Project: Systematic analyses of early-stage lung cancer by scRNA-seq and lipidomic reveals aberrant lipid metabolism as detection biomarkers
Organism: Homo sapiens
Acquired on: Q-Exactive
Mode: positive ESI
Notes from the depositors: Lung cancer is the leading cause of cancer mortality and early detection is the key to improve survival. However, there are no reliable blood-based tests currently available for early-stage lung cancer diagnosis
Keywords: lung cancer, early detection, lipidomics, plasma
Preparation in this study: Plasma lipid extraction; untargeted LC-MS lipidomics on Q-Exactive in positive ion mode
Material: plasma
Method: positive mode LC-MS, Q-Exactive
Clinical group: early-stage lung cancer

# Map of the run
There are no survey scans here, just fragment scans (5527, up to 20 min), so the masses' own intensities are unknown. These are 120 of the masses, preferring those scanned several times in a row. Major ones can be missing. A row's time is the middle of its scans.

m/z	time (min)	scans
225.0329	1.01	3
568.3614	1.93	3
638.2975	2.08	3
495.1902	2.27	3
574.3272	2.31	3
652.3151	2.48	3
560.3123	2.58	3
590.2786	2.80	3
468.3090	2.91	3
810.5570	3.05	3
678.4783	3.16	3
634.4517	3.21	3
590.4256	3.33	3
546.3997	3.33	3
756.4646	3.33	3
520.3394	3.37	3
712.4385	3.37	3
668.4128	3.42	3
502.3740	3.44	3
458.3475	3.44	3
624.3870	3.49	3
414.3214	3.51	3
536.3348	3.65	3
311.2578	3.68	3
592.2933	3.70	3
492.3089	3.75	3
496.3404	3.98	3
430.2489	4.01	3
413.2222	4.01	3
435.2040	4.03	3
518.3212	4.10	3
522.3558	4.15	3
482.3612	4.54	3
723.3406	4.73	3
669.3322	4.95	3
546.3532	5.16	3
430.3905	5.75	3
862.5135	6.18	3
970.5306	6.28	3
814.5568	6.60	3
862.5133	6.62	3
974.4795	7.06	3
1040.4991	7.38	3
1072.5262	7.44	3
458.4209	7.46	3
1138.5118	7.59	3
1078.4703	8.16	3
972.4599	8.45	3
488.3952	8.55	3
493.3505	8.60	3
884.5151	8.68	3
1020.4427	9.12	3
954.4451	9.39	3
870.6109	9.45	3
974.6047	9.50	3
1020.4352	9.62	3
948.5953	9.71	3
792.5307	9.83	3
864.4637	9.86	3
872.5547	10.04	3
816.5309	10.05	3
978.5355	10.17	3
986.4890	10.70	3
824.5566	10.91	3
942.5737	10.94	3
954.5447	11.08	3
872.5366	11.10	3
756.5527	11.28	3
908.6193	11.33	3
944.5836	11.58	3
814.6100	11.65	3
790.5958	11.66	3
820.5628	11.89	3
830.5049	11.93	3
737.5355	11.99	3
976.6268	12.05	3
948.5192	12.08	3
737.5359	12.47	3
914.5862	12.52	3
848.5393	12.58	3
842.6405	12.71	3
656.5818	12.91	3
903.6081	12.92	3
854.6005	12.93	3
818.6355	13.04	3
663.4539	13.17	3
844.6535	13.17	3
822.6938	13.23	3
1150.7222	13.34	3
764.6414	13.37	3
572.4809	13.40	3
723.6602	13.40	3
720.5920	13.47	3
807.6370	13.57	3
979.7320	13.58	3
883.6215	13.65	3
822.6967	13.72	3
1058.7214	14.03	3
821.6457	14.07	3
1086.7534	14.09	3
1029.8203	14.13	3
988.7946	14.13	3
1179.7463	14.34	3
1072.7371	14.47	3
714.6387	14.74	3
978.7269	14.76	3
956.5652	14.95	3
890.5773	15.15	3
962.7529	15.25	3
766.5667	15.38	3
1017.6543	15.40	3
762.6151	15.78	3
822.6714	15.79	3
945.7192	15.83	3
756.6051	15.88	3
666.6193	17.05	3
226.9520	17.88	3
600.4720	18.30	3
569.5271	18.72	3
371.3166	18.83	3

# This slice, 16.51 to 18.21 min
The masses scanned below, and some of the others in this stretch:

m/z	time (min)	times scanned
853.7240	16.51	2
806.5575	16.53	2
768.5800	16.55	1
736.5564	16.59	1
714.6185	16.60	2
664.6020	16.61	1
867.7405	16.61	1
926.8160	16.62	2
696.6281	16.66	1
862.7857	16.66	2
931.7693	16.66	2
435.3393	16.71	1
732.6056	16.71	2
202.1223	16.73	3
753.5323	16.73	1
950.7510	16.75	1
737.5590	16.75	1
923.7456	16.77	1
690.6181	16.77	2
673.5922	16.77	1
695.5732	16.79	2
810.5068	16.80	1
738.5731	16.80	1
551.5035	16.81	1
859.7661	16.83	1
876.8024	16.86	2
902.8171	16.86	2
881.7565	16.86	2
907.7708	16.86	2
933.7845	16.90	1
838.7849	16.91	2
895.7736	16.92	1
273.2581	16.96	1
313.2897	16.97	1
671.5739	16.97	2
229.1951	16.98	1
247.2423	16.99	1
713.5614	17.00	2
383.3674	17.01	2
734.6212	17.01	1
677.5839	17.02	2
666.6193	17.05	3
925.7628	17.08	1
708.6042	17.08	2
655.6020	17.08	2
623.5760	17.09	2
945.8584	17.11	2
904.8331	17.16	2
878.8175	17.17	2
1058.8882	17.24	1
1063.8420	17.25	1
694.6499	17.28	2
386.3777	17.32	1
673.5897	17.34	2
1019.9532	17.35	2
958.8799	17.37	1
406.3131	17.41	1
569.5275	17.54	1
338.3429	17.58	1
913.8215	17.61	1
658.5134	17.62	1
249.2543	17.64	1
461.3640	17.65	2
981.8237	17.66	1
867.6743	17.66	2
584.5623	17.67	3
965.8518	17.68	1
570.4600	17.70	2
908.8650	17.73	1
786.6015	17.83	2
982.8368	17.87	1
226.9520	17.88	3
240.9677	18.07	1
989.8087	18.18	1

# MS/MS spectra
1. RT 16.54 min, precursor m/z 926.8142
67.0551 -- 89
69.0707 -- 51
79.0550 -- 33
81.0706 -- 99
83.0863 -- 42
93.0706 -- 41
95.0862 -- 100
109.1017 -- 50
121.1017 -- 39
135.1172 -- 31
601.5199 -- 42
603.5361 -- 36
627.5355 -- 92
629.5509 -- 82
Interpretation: triacylglycerol; TG 56:5; C59H104O6; [M+NH4]+.
Peak formulas, by exact mass:
- 67.0551 C5H7+
- 69.0707 C5H9+
- 79.0550 C6H7+
- 81.0706 C6H9+
- 83.0863 C6H11+
- 93.0706 C7H9+
- 95.0862 C7H11+
- 109.1017 C8H13+
- 121.1017 C9H13+
- 135.1172 C10H15+
- 601.5199 C39H69O4+
- 603.5361 C39H71O4+
- 627.5355 C41H71O4+
- 629.5509 C41H73O4+

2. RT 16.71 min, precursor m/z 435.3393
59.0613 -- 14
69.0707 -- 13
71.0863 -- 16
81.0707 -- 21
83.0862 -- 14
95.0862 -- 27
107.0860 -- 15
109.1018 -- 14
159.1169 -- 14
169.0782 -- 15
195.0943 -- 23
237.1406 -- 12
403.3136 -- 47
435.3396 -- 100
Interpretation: Precursor loses CH4O to 403.3136. Low-mass fragments fit 159.1169 C12H15+, 109.1018 C8H13+, 107.0860 C8H11+, 95.0862 C7H11+, 83.0862 C6H11+, 81.0707 C6H9+, 71.0863 C5H11+, 69.0707 C5H9+, 59.0613 C2H7N2+. Candidate ion formulas, none certain: C27H48O2P+ 0.47. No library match.

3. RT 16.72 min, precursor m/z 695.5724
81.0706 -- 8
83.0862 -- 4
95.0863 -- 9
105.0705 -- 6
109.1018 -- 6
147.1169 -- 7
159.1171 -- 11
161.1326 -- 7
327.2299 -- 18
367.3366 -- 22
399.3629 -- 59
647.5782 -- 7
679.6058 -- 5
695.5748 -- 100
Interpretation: A weak lead: CE 20:4, C47H76O2, [M+Na]+.
Peak formulas, by exact mass:
- 81.0706 C6H9+
- 83.0862 C6H11+
- 95.0863 C7H11+
- 105.0705 C8H9+
- 109.1018 C8H13+
- 147.1169 C11H15+
- 159.1171 C12H15+
- 161.1326 C12H17+
- 327.2299 C20H32NaO2+
- 695.5748 C47H76NaO2+ precursor

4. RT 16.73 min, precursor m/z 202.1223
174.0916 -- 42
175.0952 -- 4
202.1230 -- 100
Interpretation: [M+H]+ of C13H15NO; best candidate, uncertain: 6-ethoxy-2,4-dimethylquinoline, CCOc1ccc2nc(C)cc(C)c2c1.
Possible structures for C13H15NO [M+H]+ (probability):
- 6-ethoxy-2,4-dimethylquinoline, CCOc1ccc2nc(C)cc(C)c2c1: 66%
- none of these: 34%
Peak formulas, by exact mass:
- 174.0916 C11H12NO+ loss of C2H4
- 202.1230 C13H16NO+ precursor

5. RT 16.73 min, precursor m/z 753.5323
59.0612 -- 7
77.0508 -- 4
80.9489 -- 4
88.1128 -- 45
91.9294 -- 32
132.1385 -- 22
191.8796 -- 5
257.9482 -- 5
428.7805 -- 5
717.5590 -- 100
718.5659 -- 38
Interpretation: Precursor loses HCl to 717.5590. Low-mass fragments fit 132.1385 C7H18NO+, 88.1128 C5H14N+, 59.0612 C2H7N2+. Formula: undetermined. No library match.

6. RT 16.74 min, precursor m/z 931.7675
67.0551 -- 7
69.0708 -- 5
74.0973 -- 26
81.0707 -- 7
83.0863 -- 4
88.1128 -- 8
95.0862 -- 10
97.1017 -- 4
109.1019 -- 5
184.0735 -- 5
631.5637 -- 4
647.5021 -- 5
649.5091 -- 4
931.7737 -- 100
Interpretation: Comes out with scan 1, and the two masses fit one molecule, C59H104O6, as [M+NH4]+ there and [M+Na]+ here. So this ion is probably C59H104NaO6+.
Peak formulas, by exact mass:
- 67.0551 C5H7+
- 69.0708 C5H9+
- 81.0707 C6H9+
- 83.0863 C6H11+
- 95.0862 C7H11+
- 97.1017 C7H13+
- 109.1019 C8H13+
- 631.5637 C39H76NaO4+
- 647.5021 C41H68NaO4+
- 931.7737 C59H104NaO6+ precursor

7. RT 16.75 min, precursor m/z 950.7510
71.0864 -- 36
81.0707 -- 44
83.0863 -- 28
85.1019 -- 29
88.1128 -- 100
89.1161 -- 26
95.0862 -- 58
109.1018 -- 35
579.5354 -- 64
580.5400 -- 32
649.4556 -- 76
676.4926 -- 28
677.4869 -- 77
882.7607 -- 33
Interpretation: Low-mass fragments fit 109.1018 C8H13+, 95.0862 C7H11+, 88.1128 C5H14N+, 85.1019 C6H13+, 83.0863 C6H11+, 81.0707 C6H9+, 71.0864 C5H11+. Formula: undetermined. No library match.

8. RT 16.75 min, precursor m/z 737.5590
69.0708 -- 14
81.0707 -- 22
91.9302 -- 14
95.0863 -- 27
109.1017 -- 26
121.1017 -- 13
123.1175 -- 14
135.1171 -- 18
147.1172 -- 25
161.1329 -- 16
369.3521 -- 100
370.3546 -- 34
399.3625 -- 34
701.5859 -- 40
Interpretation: Ion formula probably C49H78KO2+. Another ion of the same compound would help confirm this.
Peak formulas, by exact mass:
- 69.0708 C5H9+
- 81.0707 C6H9+
- 95.0863 C7H11+
- 109.1017 C8H13+
- 121.1017 C9H13+
- 123.1175 C9H15+
- 135.1171 C10H15+
- 147.1172 C11H15+
- 161.1329 C12H17+
- 369.3521 C27H45+
- 399.3625 C28H47O+

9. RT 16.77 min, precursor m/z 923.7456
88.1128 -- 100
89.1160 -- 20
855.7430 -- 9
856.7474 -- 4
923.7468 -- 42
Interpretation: The ion is C57H104KO6+. Another ion of the same compound would help confirm this. Some main peaks are unassigned, so the spectrum may be mixed.

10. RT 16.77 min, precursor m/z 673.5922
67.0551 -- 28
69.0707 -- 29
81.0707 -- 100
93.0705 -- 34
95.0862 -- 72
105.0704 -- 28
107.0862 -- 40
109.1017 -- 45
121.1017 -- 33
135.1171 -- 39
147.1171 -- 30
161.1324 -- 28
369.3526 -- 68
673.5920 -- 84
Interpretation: Appears at about the same time as scan 3, and the two masses fit one molecule, C47H76O2, as [M+Na]+ there and [M+H]+ here. Probably CE 20:4, C47H76O2, as [M+H]+.
Peak formulas, by exact mass:
- 67.0551 C5H7+
- 69.0707 C5H9+
- 81.0707 C6H9+
- 93.0705 C7H9+
- 95.0862 C7H11+
- 105.0704 C8H9+
- 107.0862 C8H11+
- 109.1017 C8H13+
- 121.1017 C9H13+
- 135.1171 C10H15+
- 147.1171 C11H15+
- 161.1324 C12H17+
- 369.3526 C27H45+
- 673.5920 C47H77O2+ precursor

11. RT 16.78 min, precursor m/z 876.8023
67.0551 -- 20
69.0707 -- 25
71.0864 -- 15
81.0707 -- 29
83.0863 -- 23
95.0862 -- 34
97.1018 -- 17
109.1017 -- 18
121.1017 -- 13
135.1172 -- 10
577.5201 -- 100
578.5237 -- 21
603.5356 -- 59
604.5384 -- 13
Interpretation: Level 3: TG 52:2 | C55H102O6 | [M+NH4]+. Only the total of carbons and double bonds is known.
Peak formulas, by exact mass:
- 67.0551 C5H7+
- 69.0707 C5H9+
- 71.0864 C5H11+
- 81.0707 C6H9+
- 83.0863 C6H11+
- 95.0862 C7H11+
- 97.1018 C7H13+
- 109.1017 C8H13+
- 121.1017 C9H13+
- 135.1172 C10H15+
- 577.5201 C37H69O4+
- 603.5356 C39H71O4+

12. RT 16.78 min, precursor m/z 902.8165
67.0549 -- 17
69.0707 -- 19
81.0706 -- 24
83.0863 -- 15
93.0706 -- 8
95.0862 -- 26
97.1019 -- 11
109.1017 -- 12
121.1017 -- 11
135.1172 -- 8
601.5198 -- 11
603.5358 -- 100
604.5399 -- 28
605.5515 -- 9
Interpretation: triacylglycerol; TG 54:3; C57H104O6; [M+NH4]+.
Peak formulas, by exact mass:
- 67.0549 C5H7+
- 69.0707 C5H9+
- 81.0706 C6H9+
- 83.0863 C6H11+
- 93.0706 C7H9+
- 95.0862 C7H11+
- 97.1019 C7H13+
- 109.1017 C8H13+
- 121.1017 C9H13+
- 135.1172 C10H15+
- 601.5198 C39H69O4+
- 603.5358 C39H71O4+
- 605.5515 C39H73O4+

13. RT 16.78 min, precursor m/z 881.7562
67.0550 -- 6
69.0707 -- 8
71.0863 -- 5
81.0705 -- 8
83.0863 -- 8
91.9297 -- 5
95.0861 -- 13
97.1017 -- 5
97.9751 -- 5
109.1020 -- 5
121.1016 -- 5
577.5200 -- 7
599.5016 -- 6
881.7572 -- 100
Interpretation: Elutes with scan 11, and the two masses fit one molecule, C55H102O6, as [M+NH4]+ there and [M+Na]+ here. So this ion is probably C55H102NaO6+.
Peak formulas, by exact mass:
- 67.0550 C5H7+
- 69.0707 C5H9+
- 71.0863 C5H11+
- 81.0705 C6H9+
- 83.0863 C6H11+
- 95.0861 C7H11+
- 97.1017 C7H13+
- 109.1020 C8H13+
- 121.1016 C9H13+
- 599.5016 C37H68NaO4+
- 881.7572 C55H102NaO6+ precursor

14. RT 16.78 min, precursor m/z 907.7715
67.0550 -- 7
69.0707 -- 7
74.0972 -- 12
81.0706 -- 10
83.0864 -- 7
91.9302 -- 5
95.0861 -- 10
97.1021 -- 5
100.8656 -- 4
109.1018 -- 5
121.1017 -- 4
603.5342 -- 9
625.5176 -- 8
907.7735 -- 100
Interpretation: Elutes with scan 12, and the two masses fit one molecule, C57H104O6, as [M+NH4]+ there and [M+Na]+ here. That would make the ion C57H104NaO6+.
Peak formulas, by exact mass:
- 67.0550 C5H7+
- 69.0707 C5H9+
- 81.0706 C6H9+
- 83.0864 C6H11+
- 95.0861 C7H11+
- 97.1021 C7H13+
- 109.1018 C8H13+
- 121.1017 C9H13+
- 625.5176 C39H70NaO4+
- 907.7735 C57H104NaO6+ precursor

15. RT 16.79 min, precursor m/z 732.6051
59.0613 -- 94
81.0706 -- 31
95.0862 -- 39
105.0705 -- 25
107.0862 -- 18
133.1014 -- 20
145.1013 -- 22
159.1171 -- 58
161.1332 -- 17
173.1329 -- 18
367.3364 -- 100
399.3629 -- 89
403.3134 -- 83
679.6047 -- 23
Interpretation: Low-mass fragments fit 173.1329 C13H17+, 161.1332 C12H17+, 159.1171 C12H15+, 145.1013 C11H13+, 133.1014 C10H13+, 107.0862 C8H11+, 105.0705 C8H9+, 95.0862 C7H11+, 81.0706 C6H9+, 59.0613 C2H7N2+. Formula: undetermined. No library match.

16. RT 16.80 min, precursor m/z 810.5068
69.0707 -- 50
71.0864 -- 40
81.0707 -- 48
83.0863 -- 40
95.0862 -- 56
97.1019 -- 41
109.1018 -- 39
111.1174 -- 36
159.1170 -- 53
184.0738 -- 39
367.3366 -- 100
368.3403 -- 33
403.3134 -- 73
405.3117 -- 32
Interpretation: Low-mass fragments fit 159.1170 C12H15+, 111.1174 C8H15+, 109.1018 C8H13+, 97.1019 C7H13+, 95.0862 C7H11+, 83.0863 C6H11+, 81.0707 C6H9+, 71.0864 C5H11+, 69.0707 C5H9+. Formula: undetermined. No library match.

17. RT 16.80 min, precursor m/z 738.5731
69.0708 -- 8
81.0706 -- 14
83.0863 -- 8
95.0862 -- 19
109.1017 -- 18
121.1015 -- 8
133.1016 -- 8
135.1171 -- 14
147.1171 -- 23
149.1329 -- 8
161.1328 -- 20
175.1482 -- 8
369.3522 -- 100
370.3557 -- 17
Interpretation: Low-mass fragments fit 161.1328 C12H17+, 149.1329 C11H17+, 147.1171 C11H15+, 135.1171 C10H15+, 133.1016 C10H13+, 121.1015 C9H13+, 109.1017 C8H13+, 95.0862 C7H11+, 83.0863 C6H11+, 81.0706 C6H9+, 69.0708 C5H9+. Formula: undetermined. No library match.

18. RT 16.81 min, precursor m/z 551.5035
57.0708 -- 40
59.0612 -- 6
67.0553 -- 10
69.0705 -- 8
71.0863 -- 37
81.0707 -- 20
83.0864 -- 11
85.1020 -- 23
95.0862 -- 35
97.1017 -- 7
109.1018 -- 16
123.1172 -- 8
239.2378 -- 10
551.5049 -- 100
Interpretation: Ion formula probably C35H67O4+.
Peak formulas, by exact mass:
- 57.0708 C4H9+
- 67.0553 C5H7+
- 69.0705 C5H9+
- 71.0863 C5H11+
- 81.0707 C6H9+
- 83.0864 C6H11+
- 85.1020 C6H13+
- 95.0862 C7H11+
- 97.1017 C7H13+
- 109.1018 C8H13+
- 123.1172 C9H15+
- 239.2378 C16H31O+
- 551.5049 C35H67O4+ precursor

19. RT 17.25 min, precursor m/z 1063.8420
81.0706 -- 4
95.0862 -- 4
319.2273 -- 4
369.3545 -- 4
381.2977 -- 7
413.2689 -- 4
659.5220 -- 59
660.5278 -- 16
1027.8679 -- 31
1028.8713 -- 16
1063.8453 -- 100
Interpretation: Precursor loses HCl to 1027.8679. Low-mass fragments fit 95.0862 C7H11+, 81.0706 C6H9+. Formula: undetermined. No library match.

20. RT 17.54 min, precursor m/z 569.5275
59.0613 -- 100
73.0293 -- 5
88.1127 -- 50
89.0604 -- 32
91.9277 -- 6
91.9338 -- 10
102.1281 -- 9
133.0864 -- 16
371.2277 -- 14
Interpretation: Low-mass fragments fit 102.1281 C6H16N+, 89.0604 C4H9O2+, 88.1127 C5H14N+, 59.0613 C2H7N2+. Commonly read as 89.0604 (polyethylene glycol unit), though other structures fit. Formula: undetermined. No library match.

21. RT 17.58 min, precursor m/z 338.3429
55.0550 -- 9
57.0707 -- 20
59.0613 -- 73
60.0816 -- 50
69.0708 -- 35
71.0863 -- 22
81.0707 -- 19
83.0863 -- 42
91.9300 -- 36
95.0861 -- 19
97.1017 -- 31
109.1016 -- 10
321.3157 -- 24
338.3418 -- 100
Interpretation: Ion C22H44NO+, likely [M+H]+ of C22H43NO; structure open.
Peak formulas, by exact mass:
- 55.0550 C4H7+
- 57.0707 C4H9+
- 60.0816 C3H10N+
- 69.0708 C5H9+
- 71.0863 C5H11+
- 81.0707 C6H9+
- 83.0863 C6H11+
- 95.0861 C7H11+
- 97.1017 C7H13+
- 109.1016 C8H13+
- 321.3157 C22H41O+ loss of NH3
- 338.3418 C22H44NO+ precursor

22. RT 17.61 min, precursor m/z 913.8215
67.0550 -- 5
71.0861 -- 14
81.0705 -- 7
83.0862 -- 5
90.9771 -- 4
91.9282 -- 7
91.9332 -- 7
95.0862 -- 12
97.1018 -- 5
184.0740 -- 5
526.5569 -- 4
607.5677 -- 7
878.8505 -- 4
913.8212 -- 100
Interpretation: Low-mass fragments fit 97.1018 C7H13+, 95.0862 C7H11+, 83.0862 C6H11+, 81.0705 C6H9+, 71.0861 C5H11+, 67.0550 C5H7+. Formula: undetermined. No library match.

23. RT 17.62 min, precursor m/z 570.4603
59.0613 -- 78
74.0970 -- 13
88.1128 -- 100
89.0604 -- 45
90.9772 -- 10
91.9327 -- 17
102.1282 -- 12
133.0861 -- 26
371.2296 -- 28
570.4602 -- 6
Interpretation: Low-mass fragments fit 102.1282 C6H16N+, 89.0604 C4H9O2+, 88.1128 C5H14N+, 74.0970 C4H12N+, 59.0613 C2H7N2+. Commonly read as 89.0604 (polyethylene glycol unit), though other structures fit. Formula: undetermined. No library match.

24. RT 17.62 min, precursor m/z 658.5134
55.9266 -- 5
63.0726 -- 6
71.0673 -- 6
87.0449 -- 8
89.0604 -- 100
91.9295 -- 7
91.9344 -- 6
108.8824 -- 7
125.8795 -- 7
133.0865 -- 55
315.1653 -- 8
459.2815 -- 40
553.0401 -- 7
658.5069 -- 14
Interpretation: Ion C33H72NO11+, likely [M+NH4]+ of C33H68O11; structure open. Likely class: Organooxygen compounds.
Possible structures for C33H68O11 [M+NH4]+ (probability):
- C13-Alcohol-10-ethoxylate, CCCCCCCCCCCCCOCCOCCOCCOCCOCCOCCOCCOCCOCCOCCO: 14%
- CCCCCCCCCCCC(C)OCCOCCOCCOCCOCCOCCOCCOCCOCCOCCO: 14%
- CC(C)CCCCCCCCCCOCCOCCOCCOCCOCCOCCOCCOCCOCCOCCO: 5%
- none of these: 67%
Peak formulas, by exact mass:
- 87.0449 C4H7O2+
- 89.0604 C4H9O2+
- 133.0865 C6H13O3+
- 315.1653 C12H27O9+
- 459.2815 C20H43O11+
- 658.5069 C33H72NO11+ precursor

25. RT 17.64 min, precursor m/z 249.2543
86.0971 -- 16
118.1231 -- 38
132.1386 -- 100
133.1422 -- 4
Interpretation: Low-mass fragments fit 132.1386 C7H18NO+, 118.1231 C6H16NO+. Formula: undetermined. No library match.

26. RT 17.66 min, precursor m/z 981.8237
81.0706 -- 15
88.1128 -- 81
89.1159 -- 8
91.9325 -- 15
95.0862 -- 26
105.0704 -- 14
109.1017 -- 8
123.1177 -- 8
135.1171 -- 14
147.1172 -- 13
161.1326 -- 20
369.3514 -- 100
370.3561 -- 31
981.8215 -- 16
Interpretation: Ion formula probably C61H114KO6+.
Peak formulas, by exact mass:
- 81.0706 C6H9+
- 95.0862 C7H11+
- 105.0704 C8H9+
- 109.1017 C8H13+
- 123.1177 C9H15+
- 135.1171 C10H15+
- 147.1172 C11H15+
- 161.1326 C12H17+
- 369.3514 C27H45+
- 981.8215 C61H114KO6+ precursor

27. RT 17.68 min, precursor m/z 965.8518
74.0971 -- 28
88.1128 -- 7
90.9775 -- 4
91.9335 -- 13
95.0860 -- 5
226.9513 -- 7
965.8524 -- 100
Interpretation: The ion is C61H114NaO6+. Another ion of the same compound would help confirm this.

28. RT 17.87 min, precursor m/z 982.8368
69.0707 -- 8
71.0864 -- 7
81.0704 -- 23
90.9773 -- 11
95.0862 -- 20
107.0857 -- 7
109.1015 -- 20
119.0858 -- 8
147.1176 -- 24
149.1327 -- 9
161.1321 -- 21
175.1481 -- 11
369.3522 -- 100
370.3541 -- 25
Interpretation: Low-mass fragments fit 149.1327 C11H17+, 147.1176 C11H15+, 119.0858 C9H11+, 109.1015 C8H13+, 107.0857 C8H11+, 95.0862 C7H11+, 81.0704 C6H9+, 71.0864 C5H11+, 69.0707 C5H9+. Formula: undetermined. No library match.

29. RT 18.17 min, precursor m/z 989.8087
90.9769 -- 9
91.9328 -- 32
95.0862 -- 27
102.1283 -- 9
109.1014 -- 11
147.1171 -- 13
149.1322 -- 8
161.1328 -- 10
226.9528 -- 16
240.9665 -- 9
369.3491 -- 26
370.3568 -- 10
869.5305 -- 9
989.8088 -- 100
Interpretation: Low-mass fragments fit 161.1328 C12H17+, 147.1171 C11H15+, 109.1014 C8H13+, 102.1283 C6H16N+, 95.0862 C7H11+. Formula: undetermined. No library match.

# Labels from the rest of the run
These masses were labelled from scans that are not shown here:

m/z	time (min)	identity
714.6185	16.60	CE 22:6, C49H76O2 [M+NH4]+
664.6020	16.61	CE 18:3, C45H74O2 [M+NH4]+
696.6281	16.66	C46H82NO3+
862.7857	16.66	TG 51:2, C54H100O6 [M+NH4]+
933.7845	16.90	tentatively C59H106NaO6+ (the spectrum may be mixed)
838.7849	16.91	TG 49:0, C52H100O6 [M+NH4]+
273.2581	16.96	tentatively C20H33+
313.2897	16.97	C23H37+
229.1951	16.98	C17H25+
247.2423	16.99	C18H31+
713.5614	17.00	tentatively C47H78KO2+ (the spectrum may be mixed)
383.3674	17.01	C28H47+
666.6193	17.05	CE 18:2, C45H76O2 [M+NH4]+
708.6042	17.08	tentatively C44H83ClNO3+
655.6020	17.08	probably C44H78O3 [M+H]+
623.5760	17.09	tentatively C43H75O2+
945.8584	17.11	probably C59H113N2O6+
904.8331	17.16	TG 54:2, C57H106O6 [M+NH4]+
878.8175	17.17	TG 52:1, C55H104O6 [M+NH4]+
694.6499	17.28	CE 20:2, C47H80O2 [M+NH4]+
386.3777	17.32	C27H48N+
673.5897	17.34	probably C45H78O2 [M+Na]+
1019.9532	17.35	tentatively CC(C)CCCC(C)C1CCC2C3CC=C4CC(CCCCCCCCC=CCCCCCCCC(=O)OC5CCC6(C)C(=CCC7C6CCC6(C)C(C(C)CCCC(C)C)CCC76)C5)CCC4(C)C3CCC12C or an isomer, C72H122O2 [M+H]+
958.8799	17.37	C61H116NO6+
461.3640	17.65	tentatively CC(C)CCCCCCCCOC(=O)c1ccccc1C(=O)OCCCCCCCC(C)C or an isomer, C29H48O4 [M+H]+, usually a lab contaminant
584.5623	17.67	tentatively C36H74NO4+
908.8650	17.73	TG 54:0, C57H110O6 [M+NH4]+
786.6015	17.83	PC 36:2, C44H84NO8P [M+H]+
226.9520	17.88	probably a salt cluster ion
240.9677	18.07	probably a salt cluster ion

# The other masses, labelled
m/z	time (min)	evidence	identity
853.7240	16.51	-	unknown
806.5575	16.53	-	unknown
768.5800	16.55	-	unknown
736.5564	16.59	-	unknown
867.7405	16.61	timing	probably [M+Na]+ of the molecule that gives 862.7857 (TG 51:2)
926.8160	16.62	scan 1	TG 56:5, C59H104O6 [M+NH4]+
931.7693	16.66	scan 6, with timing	probably [M+Na]+ of the molecule that gives 926.8160 (TG 56:5)
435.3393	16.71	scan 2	unknown
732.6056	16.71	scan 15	unknown
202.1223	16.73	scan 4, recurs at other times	tentatively 6-ethoxy-2,4-dimethylquinoline, C13H15NO [M+H]+ (perhaps background, or a peak's tail)
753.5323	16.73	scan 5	unknown
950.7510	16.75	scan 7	unknown
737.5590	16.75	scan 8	tentatively C49H78KO2+
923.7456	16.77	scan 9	probably C57H104KO6+ (the spectrum may be mixed)
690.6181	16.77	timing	probably [M+NH4]+ of the molecule that gives 673.5922 (likely CE 20:4)
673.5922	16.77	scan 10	likely CE 20:4, C47H76O2 [M+H]+
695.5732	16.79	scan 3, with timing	probably [M+Na]+ of the molecule that gives 673.5922 (likely CE 20:4)
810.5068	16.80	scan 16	unknown
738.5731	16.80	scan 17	unknown
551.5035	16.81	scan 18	tentatively C35H67O4+
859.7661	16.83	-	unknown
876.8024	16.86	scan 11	TG 52:2, C55H102O6 [M+NH4]+
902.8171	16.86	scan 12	TG 54:3, C57H104O6 [M+NH4]+
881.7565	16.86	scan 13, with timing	probably [M+Na]+ of the molecule that gives 876.8024 (TG 52:2)
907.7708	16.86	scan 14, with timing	probably [M+Na]+ of the molecule that gives 902.8171 (TG 54:3)
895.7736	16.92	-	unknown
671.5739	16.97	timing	probably [M+Na]+ of the molecule that gives 666.6193 (CE 18:2)
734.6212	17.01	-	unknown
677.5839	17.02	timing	probably [M+Na]+ of the molecule that gives 655.6020 (C44H78O3)
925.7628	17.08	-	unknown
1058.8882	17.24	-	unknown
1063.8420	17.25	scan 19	unknown
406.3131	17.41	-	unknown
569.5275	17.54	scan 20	unknown
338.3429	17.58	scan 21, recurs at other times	probably C22H43NO [M+H]+ (perhaps background, or a peak's tail)
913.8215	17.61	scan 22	unknown
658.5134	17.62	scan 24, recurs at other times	probably C33H68O11 [M+NH4]+ (perhaps background, or a peak's tail)
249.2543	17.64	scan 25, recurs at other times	unknown (perhaps background, or a peak's tail)
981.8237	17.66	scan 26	tentatively C61H114KO6+
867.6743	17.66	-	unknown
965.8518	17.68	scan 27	probably C61H114NaO6+
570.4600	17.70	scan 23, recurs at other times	unknown (perhaps background, or a peak's tail)
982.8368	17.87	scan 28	unknown
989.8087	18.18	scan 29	unknown

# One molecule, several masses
- At 16.62 min, 2 masses probably come from one molecule, TG 56:5 (C59H104O6): 926.8160 [M+NH4]+ and 931.7693 [M+Na]+.
- At 16.66 min, 2 masses probably come from one molecule, TG 51:2 (C54H100O6): 862.7857 [M+NH4]+ and 867.7405 [M+Na]+.
- At 16.77 min, 3 masses probably come from one molecule, likely CE 20:4 (C47H76O2): 673.5922 [M+H]+, 695.5732 [M+Na]+ and 690.6181 [M+NH4]+.
- At 16.86 min, 2 masses probably come from one molecule, TG 52:2 (C55H102O6): 876.8024 [M+NH4]+ and 881.7565 [M+Na]+.
- At 16.86 min, 2 masses probably come from one molecule, TG 54:3 (C57H104O6): 902.8171 [M+NH4]+ and 907.7708 [M+Na]+.
- At 17.05 min, 2 masses probably come from one molecule, CE 18:2 (C45H76O2): 666.6193 [M+NH4]+ and 671.5739 [M+Na]+.
- At 17.08 min, 2 masses probably come from one molecule, C44H78O3: 655.6020 [M+H]+ and 677.5839 [M+Na]+.